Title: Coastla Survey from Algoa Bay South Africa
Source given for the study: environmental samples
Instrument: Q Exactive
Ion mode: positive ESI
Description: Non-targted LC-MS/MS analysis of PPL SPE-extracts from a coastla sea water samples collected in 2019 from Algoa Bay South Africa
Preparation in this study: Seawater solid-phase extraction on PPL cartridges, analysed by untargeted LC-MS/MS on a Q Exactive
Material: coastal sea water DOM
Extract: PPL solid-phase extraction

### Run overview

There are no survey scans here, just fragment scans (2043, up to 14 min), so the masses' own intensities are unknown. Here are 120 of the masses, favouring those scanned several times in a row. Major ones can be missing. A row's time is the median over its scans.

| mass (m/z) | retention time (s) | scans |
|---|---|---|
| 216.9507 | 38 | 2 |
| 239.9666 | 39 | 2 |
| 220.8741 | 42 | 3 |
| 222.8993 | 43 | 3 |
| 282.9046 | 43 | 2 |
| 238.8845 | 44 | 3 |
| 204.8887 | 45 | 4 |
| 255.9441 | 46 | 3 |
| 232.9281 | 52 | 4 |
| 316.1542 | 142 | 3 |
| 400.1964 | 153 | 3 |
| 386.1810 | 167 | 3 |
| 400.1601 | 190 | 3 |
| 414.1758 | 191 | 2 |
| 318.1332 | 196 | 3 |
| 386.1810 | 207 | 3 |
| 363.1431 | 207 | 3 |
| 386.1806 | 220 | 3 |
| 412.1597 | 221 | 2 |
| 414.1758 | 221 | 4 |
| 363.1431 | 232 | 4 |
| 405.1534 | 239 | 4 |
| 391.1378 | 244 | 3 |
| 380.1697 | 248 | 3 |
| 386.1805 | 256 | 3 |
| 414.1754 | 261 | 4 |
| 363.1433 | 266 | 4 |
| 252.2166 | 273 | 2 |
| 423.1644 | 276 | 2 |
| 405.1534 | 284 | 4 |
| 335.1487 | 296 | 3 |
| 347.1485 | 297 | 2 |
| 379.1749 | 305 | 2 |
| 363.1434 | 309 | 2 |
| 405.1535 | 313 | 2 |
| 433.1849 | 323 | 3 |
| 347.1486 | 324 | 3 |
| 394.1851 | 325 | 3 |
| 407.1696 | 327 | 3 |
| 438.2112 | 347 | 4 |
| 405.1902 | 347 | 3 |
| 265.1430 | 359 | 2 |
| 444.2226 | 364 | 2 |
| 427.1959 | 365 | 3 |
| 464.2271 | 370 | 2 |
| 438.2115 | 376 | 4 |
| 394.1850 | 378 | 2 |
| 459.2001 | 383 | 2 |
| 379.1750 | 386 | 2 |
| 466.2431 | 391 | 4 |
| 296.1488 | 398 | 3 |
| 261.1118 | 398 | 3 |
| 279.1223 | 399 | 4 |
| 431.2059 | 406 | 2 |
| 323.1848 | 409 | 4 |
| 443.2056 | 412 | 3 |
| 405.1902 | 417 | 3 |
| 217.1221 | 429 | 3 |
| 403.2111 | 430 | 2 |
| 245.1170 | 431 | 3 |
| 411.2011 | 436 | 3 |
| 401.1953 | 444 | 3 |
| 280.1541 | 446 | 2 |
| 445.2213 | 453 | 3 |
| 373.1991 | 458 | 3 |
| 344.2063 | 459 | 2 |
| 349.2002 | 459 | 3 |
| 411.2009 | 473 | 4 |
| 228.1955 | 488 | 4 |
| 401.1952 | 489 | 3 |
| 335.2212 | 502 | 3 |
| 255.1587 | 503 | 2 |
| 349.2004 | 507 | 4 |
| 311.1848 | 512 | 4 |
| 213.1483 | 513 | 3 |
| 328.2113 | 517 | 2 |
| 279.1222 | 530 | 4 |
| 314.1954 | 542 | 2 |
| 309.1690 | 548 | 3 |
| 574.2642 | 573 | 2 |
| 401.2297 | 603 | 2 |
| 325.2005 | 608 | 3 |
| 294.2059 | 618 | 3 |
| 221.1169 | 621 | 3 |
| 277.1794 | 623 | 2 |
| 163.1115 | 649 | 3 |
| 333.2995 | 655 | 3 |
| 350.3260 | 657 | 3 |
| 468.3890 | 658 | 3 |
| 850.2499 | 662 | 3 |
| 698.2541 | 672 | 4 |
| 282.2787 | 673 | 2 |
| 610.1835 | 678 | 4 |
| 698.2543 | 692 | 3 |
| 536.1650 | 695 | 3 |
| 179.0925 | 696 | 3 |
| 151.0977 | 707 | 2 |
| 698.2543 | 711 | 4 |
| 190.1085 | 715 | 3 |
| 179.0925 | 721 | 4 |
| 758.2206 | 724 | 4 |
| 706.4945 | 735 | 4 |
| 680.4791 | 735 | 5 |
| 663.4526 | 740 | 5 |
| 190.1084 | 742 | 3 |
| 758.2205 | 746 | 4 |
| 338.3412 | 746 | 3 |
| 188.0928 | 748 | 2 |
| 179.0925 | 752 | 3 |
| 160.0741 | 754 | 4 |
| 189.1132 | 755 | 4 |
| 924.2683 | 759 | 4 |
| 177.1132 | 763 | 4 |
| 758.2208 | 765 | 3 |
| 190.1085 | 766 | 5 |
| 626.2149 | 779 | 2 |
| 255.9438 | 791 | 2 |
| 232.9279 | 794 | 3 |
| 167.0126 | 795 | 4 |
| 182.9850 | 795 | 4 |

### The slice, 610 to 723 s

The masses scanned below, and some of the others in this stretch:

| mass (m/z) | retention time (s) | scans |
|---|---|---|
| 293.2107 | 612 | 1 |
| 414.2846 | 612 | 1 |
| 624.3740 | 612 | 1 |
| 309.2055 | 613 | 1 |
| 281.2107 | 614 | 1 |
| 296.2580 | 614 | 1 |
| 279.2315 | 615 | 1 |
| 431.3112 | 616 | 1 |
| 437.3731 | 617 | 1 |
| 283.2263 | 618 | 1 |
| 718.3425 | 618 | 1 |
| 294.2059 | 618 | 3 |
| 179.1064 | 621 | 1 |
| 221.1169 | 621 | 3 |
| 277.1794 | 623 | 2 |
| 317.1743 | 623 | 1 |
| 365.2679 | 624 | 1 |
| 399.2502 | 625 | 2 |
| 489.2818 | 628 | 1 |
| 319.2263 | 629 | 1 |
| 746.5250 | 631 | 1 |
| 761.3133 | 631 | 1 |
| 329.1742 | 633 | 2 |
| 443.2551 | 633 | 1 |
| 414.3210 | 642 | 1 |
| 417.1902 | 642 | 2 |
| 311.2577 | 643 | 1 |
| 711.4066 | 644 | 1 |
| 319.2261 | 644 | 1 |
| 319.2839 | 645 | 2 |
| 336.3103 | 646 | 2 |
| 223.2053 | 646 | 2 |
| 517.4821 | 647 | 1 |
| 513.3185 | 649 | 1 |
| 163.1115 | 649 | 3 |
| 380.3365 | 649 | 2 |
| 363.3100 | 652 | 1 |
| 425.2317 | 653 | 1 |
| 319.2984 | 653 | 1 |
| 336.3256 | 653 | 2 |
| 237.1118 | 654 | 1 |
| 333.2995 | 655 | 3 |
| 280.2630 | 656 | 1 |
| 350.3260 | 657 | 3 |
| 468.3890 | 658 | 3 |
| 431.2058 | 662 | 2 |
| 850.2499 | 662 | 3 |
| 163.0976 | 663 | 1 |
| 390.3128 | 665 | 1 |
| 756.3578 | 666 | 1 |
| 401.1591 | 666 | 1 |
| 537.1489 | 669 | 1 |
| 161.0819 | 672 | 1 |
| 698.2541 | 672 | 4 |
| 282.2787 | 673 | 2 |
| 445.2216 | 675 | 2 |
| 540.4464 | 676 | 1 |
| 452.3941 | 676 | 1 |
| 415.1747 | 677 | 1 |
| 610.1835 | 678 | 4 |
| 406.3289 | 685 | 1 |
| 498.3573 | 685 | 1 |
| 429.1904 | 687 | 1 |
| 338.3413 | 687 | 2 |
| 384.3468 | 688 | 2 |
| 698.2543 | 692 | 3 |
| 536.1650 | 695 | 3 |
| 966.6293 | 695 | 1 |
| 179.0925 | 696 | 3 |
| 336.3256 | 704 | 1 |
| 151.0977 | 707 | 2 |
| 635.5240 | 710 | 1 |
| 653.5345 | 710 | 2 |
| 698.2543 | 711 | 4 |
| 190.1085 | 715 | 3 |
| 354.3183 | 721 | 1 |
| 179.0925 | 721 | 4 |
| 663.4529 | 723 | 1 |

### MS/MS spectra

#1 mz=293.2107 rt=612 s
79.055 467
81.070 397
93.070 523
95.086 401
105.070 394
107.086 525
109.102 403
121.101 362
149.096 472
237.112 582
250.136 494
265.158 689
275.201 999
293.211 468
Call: Ion formula C18H29O3+; adduct and structure open. (p = 1.00).
Annotated peaks: 79.055 = C6H7+; 81.070 = C6H9+; 93.070 = C7H9+; 95.086 = C7H11+; 105.070 = C8H9+; 107.086 = C8H11+; 109.102 = C8H13+; 121.101 = C9H13+; 149.096 = C10H13O+; 275.201 = C18H27O2+ (H2O lost); 293.211 = C18H29O3+ (precursor)

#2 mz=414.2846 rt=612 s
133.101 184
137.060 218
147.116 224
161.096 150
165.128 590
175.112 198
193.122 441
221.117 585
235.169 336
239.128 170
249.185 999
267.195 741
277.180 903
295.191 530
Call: C22H40NO6+; most likely C22H36O6 as [M+NH4]+. No structure assigned. (p = 0.93).
Annotated peaks: 137.060 = C8H9O2+; 147.116 = C11H15+; 161.096 = C11H13O+; 165.128 = C11H17O+; 175.112 = C12H15O+; 193.122 = C12H17O2+; 221.117 = C13H17O3+; 235.169 = C15H23O2+; 239.128 = C13H19O4+; 249.185 = C16H25O2+; 295.191 = C17H27O4+

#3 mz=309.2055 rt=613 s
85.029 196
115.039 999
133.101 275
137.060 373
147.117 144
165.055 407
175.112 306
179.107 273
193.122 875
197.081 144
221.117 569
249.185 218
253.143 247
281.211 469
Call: Ion formula C18H29O4+; adduct and structure open. (p = 1.00).
Annotated peaks: 85.029 = C4H5O2+; 115.039 = C5H7O3+; 137.060 = C8H9O2+; 147.117 = C11H15+; 165.055 = C9H9O3+; 175.112 = C12H15O+; 179.107 = C11H15O2+; 193.122 = C12H17O2+; 197.081 = C10H13O4+; 221.117 = C13H17O3+ (C5H12O lost); 249.185 = C16H25O2+ (C2H4O2 lost); 253.143 = C14H21O4+ (C4H8 lost); 281.211 = C17H29O3+ (CO lost)

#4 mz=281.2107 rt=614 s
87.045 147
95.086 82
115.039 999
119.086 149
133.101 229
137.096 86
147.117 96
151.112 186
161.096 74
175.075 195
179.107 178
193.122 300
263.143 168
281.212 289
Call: Ion formula C17H29O3+; adduct and structure open. (p = 0.96).
Annotated peaks: 87.045 = C4H7O2+; 95.086 = C7H11+; 115.039 = C5H7O3+; 119.086 = C9H11+; 137.096 = C9H13O+; 147.117 = C11H15+; 151.112 = C10H15O+; 179.107 = C11H15O2+; 193.122 = C12H17O2+ (C5H12O lost); 281.212 = C17H29O3+ (precursor)

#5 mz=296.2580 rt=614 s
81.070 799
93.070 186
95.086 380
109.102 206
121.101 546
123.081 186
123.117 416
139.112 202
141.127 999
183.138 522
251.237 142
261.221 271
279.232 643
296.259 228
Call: Ion formula C18H34NO2+; adduct and structure open. (p = 1.00).
Annotated peaks: 81.070 = C6H9+; 93.070 = C7H9+; 95.086 = C7H11+; 109.102 = C8H13+; 121.101 = C9H13+; 123.081 = C8H11O+; 123.117 = C9H15+; 139.112 = C9H15O+; 141.127 = C9H17O+; 183.138 = C11H19O2+; 251.237 = C17H31O+ (CH3NO lost); 261.221 = C18H29O+ (H2O + NH3 lost); 279.232 = C18H31O2+ (NH3 lost); 296.259 = C18H34NO2+ (precursor)

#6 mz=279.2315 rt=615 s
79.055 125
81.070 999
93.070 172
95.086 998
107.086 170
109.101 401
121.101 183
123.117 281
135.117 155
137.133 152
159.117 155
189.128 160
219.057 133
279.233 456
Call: Probably FA 18:3, C18H30O2, as [M+H]+. (p = 0.82).
Annotated peaks: 79.055 = C6H7+; 81.070 = C6H9+; 93.070 = C7H9+; 95.086 = C7H11+; 107.086 = C8H11+; 109.101 = C8H13+; 121.101 = C9H13+; 123.117 = C9H15+; 135.117 = C10H15+; 137.133 = C10H17+; 279.233 = C18H31O2+ (precursor)

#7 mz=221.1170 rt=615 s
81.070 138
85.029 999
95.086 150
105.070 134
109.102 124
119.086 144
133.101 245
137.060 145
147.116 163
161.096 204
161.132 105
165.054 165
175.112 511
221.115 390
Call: Ion formula C13H17O3+; adduct and structure open. (p = 1.00).
Annotated peaks: 81.070 = C6H9+; 85.029 = C4H5O2+; 95.086 = C7H11+; 105.070 = C8H9+; 109.102 = C8H13+; 119.086 = C9H11+; 137.060 = C8H9O2+ (C5H8O lost); 147.116 = C11H15+ (C2H2O3 lost); 161.096 = C11H13O+ (C2H4O2 lost); 165.054 = C9H9O3+ (C4H8 lost); 175.112 = C12H15O+ (CH2O2 lost)

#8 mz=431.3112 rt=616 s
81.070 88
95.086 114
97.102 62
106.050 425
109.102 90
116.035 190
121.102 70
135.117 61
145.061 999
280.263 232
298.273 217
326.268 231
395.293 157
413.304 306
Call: C22H43N2O6+; most likely C22H42N2O6 as [M+H]+. No structure assigned. (p = 0.99). Class: Carboxylic acids and derivatives.
Annotated peaks: 81.070 = C6H9+; 95.086 = C7H11+; 97.102 = C7H13+; 106.050 = C3H8NO3+; 109.102 = C8H13+; 116.035 = C4H6NO3+; 121.102 = C9H13+; 135.117 = C10H15+; 145.061 = C5H9N2O3+

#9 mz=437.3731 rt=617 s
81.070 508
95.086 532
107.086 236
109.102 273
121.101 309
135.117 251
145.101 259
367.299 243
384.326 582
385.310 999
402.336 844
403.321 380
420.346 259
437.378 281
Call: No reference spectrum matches. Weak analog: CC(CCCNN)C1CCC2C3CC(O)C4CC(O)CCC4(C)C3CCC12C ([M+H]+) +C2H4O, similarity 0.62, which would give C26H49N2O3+. Candidate ion formulas, none certain: C26H49N2O3+, score 0.96. If right, neutral C26H48N2O3, [M+H]+. If C26H49N2O3+: peaks explained: 402.336 C26H44NO2+, 384.326 C26H42NO+, 135.117 C10H15+, 121.101 C9H13+, 109.102 C8H13+, 107.086 C8H11+, 95.086 C7H11+, 81.070 C6H9+.

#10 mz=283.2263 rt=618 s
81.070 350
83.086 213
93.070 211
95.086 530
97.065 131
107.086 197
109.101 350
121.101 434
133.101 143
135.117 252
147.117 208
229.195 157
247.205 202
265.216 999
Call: Ion formula C17H31O3+; adduct and structure open. (p = 0.99).
Annotated peaks: 81.070 = C6H9+; 83.086 = C6H11+; 93.070 = C7H9+; 95.086 = C7H11+; 97.065 = C6H9O+; 107.086 = C8H11+; 109.101 = C8H13+; 121.101 = C9H13+; 135.117 = C10H15+; 147.117 = C11H15+; 247.205 = C17H27O+ (2 H2O lost); 265.216 = C17H29O2+ (H2O lost)

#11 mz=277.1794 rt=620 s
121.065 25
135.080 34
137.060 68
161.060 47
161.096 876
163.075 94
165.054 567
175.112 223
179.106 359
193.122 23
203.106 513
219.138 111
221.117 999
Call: Ion formula C17H25O3+; adduct and structure open. (p = 1.00).
Annotated peaks: 137.060 = C8H9O2+; 161.060 = C10H9O2+; 161.096 = C11H13O+; 163.075 = C10H11O2+; 165.054 = C9H9O3+; 175.112 = C12H15O+; 179.106 = C11H15O2+ (C6H10O lost); 203.106 = C13H15O2+ (C4H10O lost); 219.138 = C14H19O2+ (C3H6O lost); 221.117 = C13H17O3+ (C4H8 lost)
Chance of each structure for C17H24O3 [M+H]+: CC(C)(C)C1=CC(=CC(=O)CO)C=C(C(C)(C)C)C1=O: 0.10; none of these: 0.90

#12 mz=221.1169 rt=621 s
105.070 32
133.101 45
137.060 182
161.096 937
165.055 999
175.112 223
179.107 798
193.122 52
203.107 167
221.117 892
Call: Ion formula C13H17O3+; adduct and structure open. (p = 1.00).
Annotated peaks: 137.060 = C8H9O2+ (C5H8O lost); 161.096 = C11H13O+ (C2H4O2 lost); 165.055 = C9H9O3+ (C4H8 lost); 175.112 = C12H15O+ (CH2O2 lost); 179.107 = C11H15O2+ (C2H2O lost); 193.122 = C12H17O2+ (CO lost); 203.107 = C13H15O2+ (H2O lost); 221.117 = C13H17O3+ (precursor)

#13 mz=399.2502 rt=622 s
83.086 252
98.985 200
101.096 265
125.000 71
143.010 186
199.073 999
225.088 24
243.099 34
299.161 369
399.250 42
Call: Tri(butoxyethyl)phosphate, C18H39O7P, [M+H]+, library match (level 2). SMILES CCCCOCCOP(=O)(OCCOCCCC)OCCOCCCC A positional isomer or stereoisomer could give the same spectrum. Class: Organic acids and derivatives > Organic phosphoric acids and derivatives.
Annotated peaks: 83.086 = C6H11+; 98.985 = H4O4P+; 101.096 = C6H13O+ (piece *CCOCCCC); 125.000 = C2H6O4P+; 143.010 = C2H8O5P+; 199.073 = C6H16O5P+; 225.088 = C8H18O5P+; 243.099 = C8H20O6P+; 299.161 = C12H28O6P+ (piece *OP(=O)(OCCOCCCC)OCCOCCCC); 399.250 = C18H40O7P+ (precursor)

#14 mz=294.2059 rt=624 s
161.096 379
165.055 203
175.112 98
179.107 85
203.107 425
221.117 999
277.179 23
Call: Ion formula C17H28NO3+; adduct and structure open. (p = 1.00). Class: Benzene and substituted derivatives.
Annotated peaks: 161.096 = C11H13O+; 165.055 = C9H9O3+; 175.112 = C12H15O+; 179.107 = C11H15O2+; 221.117 = C13H17O3+ (C4H11N lost)

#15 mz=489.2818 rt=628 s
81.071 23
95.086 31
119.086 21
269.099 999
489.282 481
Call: Tentative composition C26H42NaO7+. (p = 0.86).
Annotated peaks: 269.099 = C11H18NaO6+; 489.282 = C26H42NaO7+ (precursor)

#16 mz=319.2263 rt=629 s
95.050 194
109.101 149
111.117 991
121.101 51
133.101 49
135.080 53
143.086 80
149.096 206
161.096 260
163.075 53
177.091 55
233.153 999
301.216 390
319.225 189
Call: Ion formula C20H31O3+; adduct and structure open. (p = 0.99).
Annotated peaks: 95.050 = C6H7O+; 109.101 = C8H13+; 111.117 = C8H15+; 121.101 = C9H13+; 143.086 = C11H11+; 149.096 = C10H13O+; 161.096 = C11H13O+; 163.075 = C10H11O2+; 177.091 = C11H13O2+; 233.153 = C15H21O2+ (C5H10O lost); 301.216 = C20H29O2+ (H2O lost); 319.225 = C20H31O3+ (precursor)

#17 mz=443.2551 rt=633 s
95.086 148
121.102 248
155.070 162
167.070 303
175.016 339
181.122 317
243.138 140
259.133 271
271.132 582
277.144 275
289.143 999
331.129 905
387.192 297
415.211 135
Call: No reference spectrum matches. Formula: undetermined. Fragments with one fitting formula: 155.070 C8H11O3+, 121.102 C9H13+, 95.086 C7H11+.

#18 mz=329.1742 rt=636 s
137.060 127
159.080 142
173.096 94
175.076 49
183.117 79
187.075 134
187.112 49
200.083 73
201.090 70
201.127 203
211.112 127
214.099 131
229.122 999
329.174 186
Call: Ion formula C20H25O4+; adduct and structure open. (p = 1.00). Class: Prenol lipids.
Annotated peaks: 137.060 = C8H9O2+; 159.080 = C11H11O+; 173.096 = C12H13O+; 175.076 = C11H11O2+; 183.117 = C14H15+; 187.075 = C12H11O2+; 187.112 = C13H15O+; 201.127 = C14H17O+; 211.112 = C15H15O+; 214.099 = C14H14O2+•; 229.122 = C15H17O2+; 329.174 = C20H25O4+ (precursor)

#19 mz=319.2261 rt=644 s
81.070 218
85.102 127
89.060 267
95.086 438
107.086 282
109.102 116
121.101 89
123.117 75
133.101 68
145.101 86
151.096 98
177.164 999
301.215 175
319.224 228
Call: Ion formula C20H31O3+; adduct and structure open. (p = 1.00).
Annotated peaks: 81.070 = C6H9+; 85.102 = C6H13+; 95.086 = C7H11+; 107.086 = C8H11+; 109.102 = C8H13+; 121.101 = C9H13+; 123.117 = C9H15+; 177.164 = C13H21+; 319.224 = C20H31O3+ (precursor)

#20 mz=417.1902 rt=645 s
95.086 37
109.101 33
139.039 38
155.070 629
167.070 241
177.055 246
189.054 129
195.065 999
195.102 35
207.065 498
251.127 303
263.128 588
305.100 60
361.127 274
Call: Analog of Arzanol (CCc1oc(=O)c(Cc2c(O)c(CC=C(C)C)c(O)c(C(C)=O)c2O)c(O)c1C); mass difference +14.0157, +CH2. Formula C23H28O7, [M+H]+. The scaffold is a hypothesis.
Annotated peaks: 95.086 = C7H11+; 109.101 = C8H13+; 155.070 = C8H11O3+; 167.070 = C9H11O3+; 195.065 = C10H11O4+; 207.065 = C11H11O4+; 251.127 = C14H19O4+; 263.128 = C15H19O4+

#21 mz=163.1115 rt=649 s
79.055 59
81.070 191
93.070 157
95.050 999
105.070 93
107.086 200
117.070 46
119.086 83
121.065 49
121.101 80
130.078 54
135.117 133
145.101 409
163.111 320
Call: Ion formula C11H15O+; adduct and structure open. (p = 1.00).
Annotated peaks: 79.055 = C6H7+ (C5H8O lost); 81.070 = C6H9+ (C5H6O lost); 93.070 = C7H9+ (C4H6O lost); 95.050 = C6H7O+ (C5H8 lost); 105.070 = C8H9+ (C3H6O lost); 107.086 = C8H11+ (C3H4O lost); 117.070 = C9H9+ (C2H6O lost); 119.086 = C9H11+ (C2H4O lost); 121.065 = C8H9O+ (C3H6 lost); 121.101 = C9H13+ (C2H2O lost); 135.117 = C10H15+ (CO lost); 163.111 = C11H15O+ (precursor)

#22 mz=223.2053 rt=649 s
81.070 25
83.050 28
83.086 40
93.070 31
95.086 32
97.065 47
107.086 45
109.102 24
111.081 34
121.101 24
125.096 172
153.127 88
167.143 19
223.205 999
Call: Ion formula C15H27O+; adduct and structure open. (p = 1.00).
Annotated peaks: 81.070 = C6H9+; 83.050 = C5H7O+; 83.086 = C6H11+; 93.070 = C7H9+; 95.086 = C7H11+; 97.065 = C6H9O+; 107.086 = C8H11+; 109.102 = C8H13+; 111.081 = C7H11O+; 121.101 = C9H13+; 125.096 = C8H13O+ (C7H14 lost); 153.127 = C10H17O+ (C5H10 lost); 167.143 = C11H19O+ (C4H8 lost); 223.205 = C15H27O+ (precursor)

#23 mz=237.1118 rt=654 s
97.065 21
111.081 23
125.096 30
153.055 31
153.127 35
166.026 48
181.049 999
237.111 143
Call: Ion formula C13H17O4+; adduct and structure open. (p = 0.99).
Annotated peaks: 181.049 = C9H9O4+ (C4H8 lost); 237.111 = C13H17O4+ (precursor)

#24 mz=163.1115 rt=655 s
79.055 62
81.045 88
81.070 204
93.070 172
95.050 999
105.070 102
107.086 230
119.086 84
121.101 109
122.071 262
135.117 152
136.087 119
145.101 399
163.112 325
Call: Ion formula C11H15O+; adduct and structure open. (p = 1.00).
Annotated peaks: 79.055 = C6H7+ (C5H8O lost); 81.070 = C6H9+ (C5H6O lost); 93.070 = C7H9+ (C4H6O lost); 95.050 = C6H7O+ (C5H8 lost); 105.070 = C8H9+ (C3H6O lost); 107.086 = C8H11+ (C3H4O lost); 119.086 = C9H11+ (C2H4O lost); 121.101 = C9H13+ (C2H2O lost); 135.117 = C10H15+ (CO lost); 163.112 = C11H15O+ (precursor)

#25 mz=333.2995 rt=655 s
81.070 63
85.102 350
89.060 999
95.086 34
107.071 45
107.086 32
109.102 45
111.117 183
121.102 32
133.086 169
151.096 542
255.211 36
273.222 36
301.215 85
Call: Level 3: related to the [M+H]+ ion of Triethylene Glycol Monododecyl Ether, CCCCCCCCCCCCOCCOCCOCCO, with +CH2 (+14.0157 Da). Ion C19H41O4+, neutral C19H40O4. Treat the relationship as a lead only.
Annotated peaks: 85.102 = C6H13+; 107.071 = C4H11O3+; 111.117 = C8H15+; 151.096 = C6H15O4+

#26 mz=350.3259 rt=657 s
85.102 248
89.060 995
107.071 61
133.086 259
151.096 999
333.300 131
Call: Appears at about the same time as scan 25, and together they fit one molecule, C19H40O4, as [M+H]+ there and [M+NH4]+ here. Tentatively 2-[2-(2-tridecoxyethoxy)ethoxy]ethanol, CCCCCCCCCCCCCOCCOCCOCCO or a related isomer (C19H40O4, [M+NH4]+). (p = 0.57). Class: Organooxygen compounds.
Annotated peaks: 85.102 = C6H13+; 107.071 = C4H11O3+; 151.096 = C6H15O4+; 333.300 = C19H41O4+ (NH3 lost)

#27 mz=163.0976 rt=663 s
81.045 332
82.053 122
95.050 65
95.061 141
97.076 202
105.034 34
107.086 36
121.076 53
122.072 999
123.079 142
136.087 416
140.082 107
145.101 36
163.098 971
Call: Ion formula C8H11N4+; adduct and structure open. (p = 1.00).
Annotated peaks: 81.045 = C4H5N2+ (C4H6N2 lost); 95.061 = C5H7N2+ (C3H4N2 lost); 97.076 = C5H9N2+ (C3H2N2 lost); 121.076 = C7H9N2+ (CH2N2 lost); 122.072 = C6H8N3+ (C2H3N lost); 123.079 = C6H9N3+•; 136.087 = C7H10N3+ (HCN lost); 163.098 = C8H11N4+ (precursor)

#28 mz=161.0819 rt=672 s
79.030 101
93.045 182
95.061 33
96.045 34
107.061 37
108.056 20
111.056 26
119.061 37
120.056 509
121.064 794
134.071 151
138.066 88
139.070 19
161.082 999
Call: Ion formula C8H9N4+; adduct and structure open. (p = 1.00).
Annotated peaks: 79.030 = C4H3N2+ (C4H6N2 lost); 93.045 = C5H5N2+ (C3H4N2 lost); 95.061 = C5H7N2+ (C3H2N2 lost); 107.061 = C6H7N2+ (C2H2N2 lost); 119.061 = C7H7N2+ (CH2N2 lost); 120.056 = C6H6N3+ (C2H3N lost); 121.064 = C6H7N3+•; 134.071 = C7H8N3+ (HCN lost); 161.082 = C8H9N4+ (precursor)

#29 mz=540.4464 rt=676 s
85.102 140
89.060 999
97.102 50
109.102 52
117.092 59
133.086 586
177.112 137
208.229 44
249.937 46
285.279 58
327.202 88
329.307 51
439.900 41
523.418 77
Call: Tentatively CCCCCCCCCCCCCCOCCOCCOCCOCCOCCOCCOCCO or a related isomer (C28H58O8, [M+NH4]+). (p = 0.51). Class: Organooxygen compounds.
Annotated peaks: 85.102 = C6H13+; 97.102 = C7H13+; 109.102 = C8H13+; 117.092 = C6H13O2+; 285.279 = C18H37O2+; 327.202 = C14H31O8+

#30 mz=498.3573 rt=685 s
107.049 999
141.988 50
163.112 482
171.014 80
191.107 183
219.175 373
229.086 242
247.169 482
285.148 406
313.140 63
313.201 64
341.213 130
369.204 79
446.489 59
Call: C31H48NO4+; most likely C31H44O4 as [M+NH4]+. No structure assigned. (p = 0.87).
Annotated peaks: 107.049 = C7H7O+; 163.112 = C11H15O+; 191.107 = C12H15O2+; 219.175 = C15H23O+; 229.086 = C14H13O3+; 341.213 = C22H29O3+

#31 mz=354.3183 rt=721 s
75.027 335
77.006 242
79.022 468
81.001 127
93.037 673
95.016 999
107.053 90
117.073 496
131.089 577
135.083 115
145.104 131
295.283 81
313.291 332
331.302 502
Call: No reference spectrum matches. Formula: undetermined.

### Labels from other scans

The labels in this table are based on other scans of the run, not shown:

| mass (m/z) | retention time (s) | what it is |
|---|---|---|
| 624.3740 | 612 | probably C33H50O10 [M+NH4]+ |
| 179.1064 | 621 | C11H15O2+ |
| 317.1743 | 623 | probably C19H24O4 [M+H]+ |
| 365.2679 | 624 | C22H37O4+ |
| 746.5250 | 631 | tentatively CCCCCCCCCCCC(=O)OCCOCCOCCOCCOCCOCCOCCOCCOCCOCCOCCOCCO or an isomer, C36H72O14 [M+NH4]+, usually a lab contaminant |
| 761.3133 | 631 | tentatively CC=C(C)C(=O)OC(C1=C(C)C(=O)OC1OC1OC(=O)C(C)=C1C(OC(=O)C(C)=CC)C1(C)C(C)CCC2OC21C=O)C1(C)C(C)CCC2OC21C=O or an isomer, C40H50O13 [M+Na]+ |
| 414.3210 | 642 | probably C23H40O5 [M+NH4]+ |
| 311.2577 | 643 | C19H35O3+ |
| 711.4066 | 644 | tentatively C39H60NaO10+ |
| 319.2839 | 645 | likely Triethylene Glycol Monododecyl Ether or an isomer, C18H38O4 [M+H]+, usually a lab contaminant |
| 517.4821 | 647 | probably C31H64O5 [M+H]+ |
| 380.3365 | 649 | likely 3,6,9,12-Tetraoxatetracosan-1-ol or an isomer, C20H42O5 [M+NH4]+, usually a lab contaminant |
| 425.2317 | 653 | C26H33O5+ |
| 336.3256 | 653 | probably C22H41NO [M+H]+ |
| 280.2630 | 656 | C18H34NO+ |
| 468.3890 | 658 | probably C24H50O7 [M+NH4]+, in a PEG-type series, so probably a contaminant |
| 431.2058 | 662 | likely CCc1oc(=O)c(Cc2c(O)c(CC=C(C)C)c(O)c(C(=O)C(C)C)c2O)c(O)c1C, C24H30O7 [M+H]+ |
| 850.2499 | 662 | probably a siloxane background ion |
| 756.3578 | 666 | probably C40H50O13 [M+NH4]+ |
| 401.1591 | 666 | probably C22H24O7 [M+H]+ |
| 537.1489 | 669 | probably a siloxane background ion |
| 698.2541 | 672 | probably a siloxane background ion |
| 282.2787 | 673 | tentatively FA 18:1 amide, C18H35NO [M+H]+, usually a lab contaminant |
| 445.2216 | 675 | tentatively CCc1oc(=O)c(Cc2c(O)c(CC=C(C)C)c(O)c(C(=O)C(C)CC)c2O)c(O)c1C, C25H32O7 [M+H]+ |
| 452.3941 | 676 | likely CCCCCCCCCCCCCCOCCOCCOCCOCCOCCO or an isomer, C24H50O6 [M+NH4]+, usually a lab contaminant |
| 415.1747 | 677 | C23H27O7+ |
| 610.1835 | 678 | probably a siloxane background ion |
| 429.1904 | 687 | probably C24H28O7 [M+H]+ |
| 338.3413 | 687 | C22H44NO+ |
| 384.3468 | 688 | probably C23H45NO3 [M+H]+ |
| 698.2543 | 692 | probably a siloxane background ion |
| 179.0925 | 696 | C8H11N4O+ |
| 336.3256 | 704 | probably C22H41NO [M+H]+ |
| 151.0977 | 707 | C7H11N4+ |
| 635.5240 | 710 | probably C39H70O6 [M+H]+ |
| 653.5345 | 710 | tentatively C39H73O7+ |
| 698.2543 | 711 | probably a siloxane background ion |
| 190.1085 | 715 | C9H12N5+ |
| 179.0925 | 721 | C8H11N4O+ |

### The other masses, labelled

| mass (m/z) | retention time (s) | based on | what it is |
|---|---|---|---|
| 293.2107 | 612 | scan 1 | C18H29O3+ |
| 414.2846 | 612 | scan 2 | probably C22H36O6 [M+NH4]+ |
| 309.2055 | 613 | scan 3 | C18H29O4+ |
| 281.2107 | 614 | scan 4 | C17H29O3+ |
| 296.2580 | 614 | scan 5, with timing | probably [M+NH4]+ of the molecule that gives 279.2315 (likely FA 18:3) |
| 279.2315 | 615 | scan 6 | likely FA 18:3, C18H30O2 [M+H]+ |
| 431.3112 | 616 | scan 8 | probably C22H42N2O6 [M+H]+ |
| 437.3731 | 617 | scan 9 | no label |
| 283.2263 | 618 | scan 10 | C17H31O3+ |
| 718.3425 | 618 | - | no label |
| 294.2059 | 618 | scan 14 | C17H28NO3+ |
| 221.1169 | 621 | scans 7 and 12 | C13H17O3+ |
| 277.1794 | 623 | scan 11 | C17H25O3+ |
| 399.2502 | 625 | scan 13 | putatively Tri(butoxyethyl)phosphate, C18H39O7P [M+H]+, usually a lab contaminant |
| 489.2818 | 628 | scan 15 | tentatively C26H42NaO7+ |
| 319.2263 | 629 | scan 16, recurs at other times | C20H31O3+ (perhaps background, or a peak's tail) |
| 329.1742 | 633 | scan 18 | C20H25O4+ |
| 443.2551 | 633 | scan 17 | no label |
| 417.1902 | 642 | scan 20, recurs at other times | probably C23H28O7 [M+H]+ (perhaps background, or a peak's tail) |
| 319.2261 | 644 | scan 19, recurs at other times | C20H31O3+ (perhaps background, or a peak's tail) |
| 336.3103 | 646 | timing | probably [M+NH4]+ of the molecule that gives 319.2839 (likely Triethylene Glycol Monododecyl Ether or an isomer), usually a lab contaminant |
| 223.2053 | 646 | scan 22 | C15H27O+ |
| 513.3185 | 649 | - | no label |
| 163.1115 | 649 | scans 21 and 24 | C11H15O+ |
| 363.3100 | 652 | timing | probably [M+H]+ of the molecule that gives 380.3365 (likely 3,6,9,12-Tetraoxatetracosan-1-ol or an isomer), usually a lab contaminant |
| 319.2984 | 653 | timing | probably [M+H-NH3]+ of the molecule that gives 336.3256 (C22H41NO) |
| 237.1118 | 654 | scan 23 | C13H17O4+ |
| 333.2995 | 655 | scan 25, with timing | probably [M+H]+ of the molecule that gives 350.3260 (tentatively 2-[2-(2-tridecoxyethoxy)ethoxy]ethanol or an isomer), usually a lab contaminant |
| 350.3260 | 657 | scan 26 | tentatively 2-[2-(2-tridecoxyethoxy)ethoxy]ethanol or an isomer, C19H40O4 [M+NH4]+, usually a lab contaminant |
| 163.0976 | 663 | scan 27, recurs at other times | C8H11N4+ (perhaps background, or a peak's tail) |
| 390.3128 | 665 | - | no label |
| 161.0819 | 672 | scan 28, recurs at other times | C8H9N4+ (perhaps background, or a peak's tail) |
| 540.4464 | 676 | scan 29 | tentatively CCCCCCCCCCCCCCOCCOCCOCCOCCOCCOCCOCCO or an isomer, C28H58O8 [M+NH4]+, usually a lab contaminant |
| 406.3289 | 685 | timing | probably [M+Na]+ of the molecule that gives 384.3468 (C23H45NO3) |
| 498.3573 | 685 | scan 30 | probably C31H44O4 [M+NH4]+ |
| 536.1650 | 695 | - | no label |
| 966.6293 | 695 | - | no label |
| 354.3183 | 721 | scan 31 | no label |
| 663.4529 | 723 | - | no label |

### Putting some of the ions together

- At 615 s, 2 masses probably come from one molecule, likely FA 18:3 (C18H30O2): 279.2315 [M+H]+ and 296.2580 [M+NH4]+.
- At 645 s, 2 masses probably come from one molecule, likely Triethylene Glycol Monododecyl Ether or an isomer (C18H38O4), usually a lab contaminant: 319.2839 [M+H]+ and 336.3103 [M+NH4]+.
- At 649 s, 2 masses probably come from one molecule, likely 3,6,9,12-Tetraoxatetracosan-1-ol or an isomer (C20H42O5), usually a lab contaminant: 380.3365 [M+NH4]+ and 363.3100 [M+H]+.
- At 653 s, 2 masses probably come from one molecule, C22H41NO: 336.3256 [M+H]+ and 319.2984 [M+H-NH3]+.
- At 657 s, 2 masses probably come from one molecule, tentatively 2-[2-(2-tridecoxyethoxy)ethoxy]ethanol or an isomer (C19H40O4), usually a lab contaminant: 350.3260 [M+NH4]+ and 333.2995 [M+H]+.
- At 688 s, 2 masses probably come from one molecule, C23H45NO3: 384.3468 [M+H]+ and 406.3289 [M+Na]+.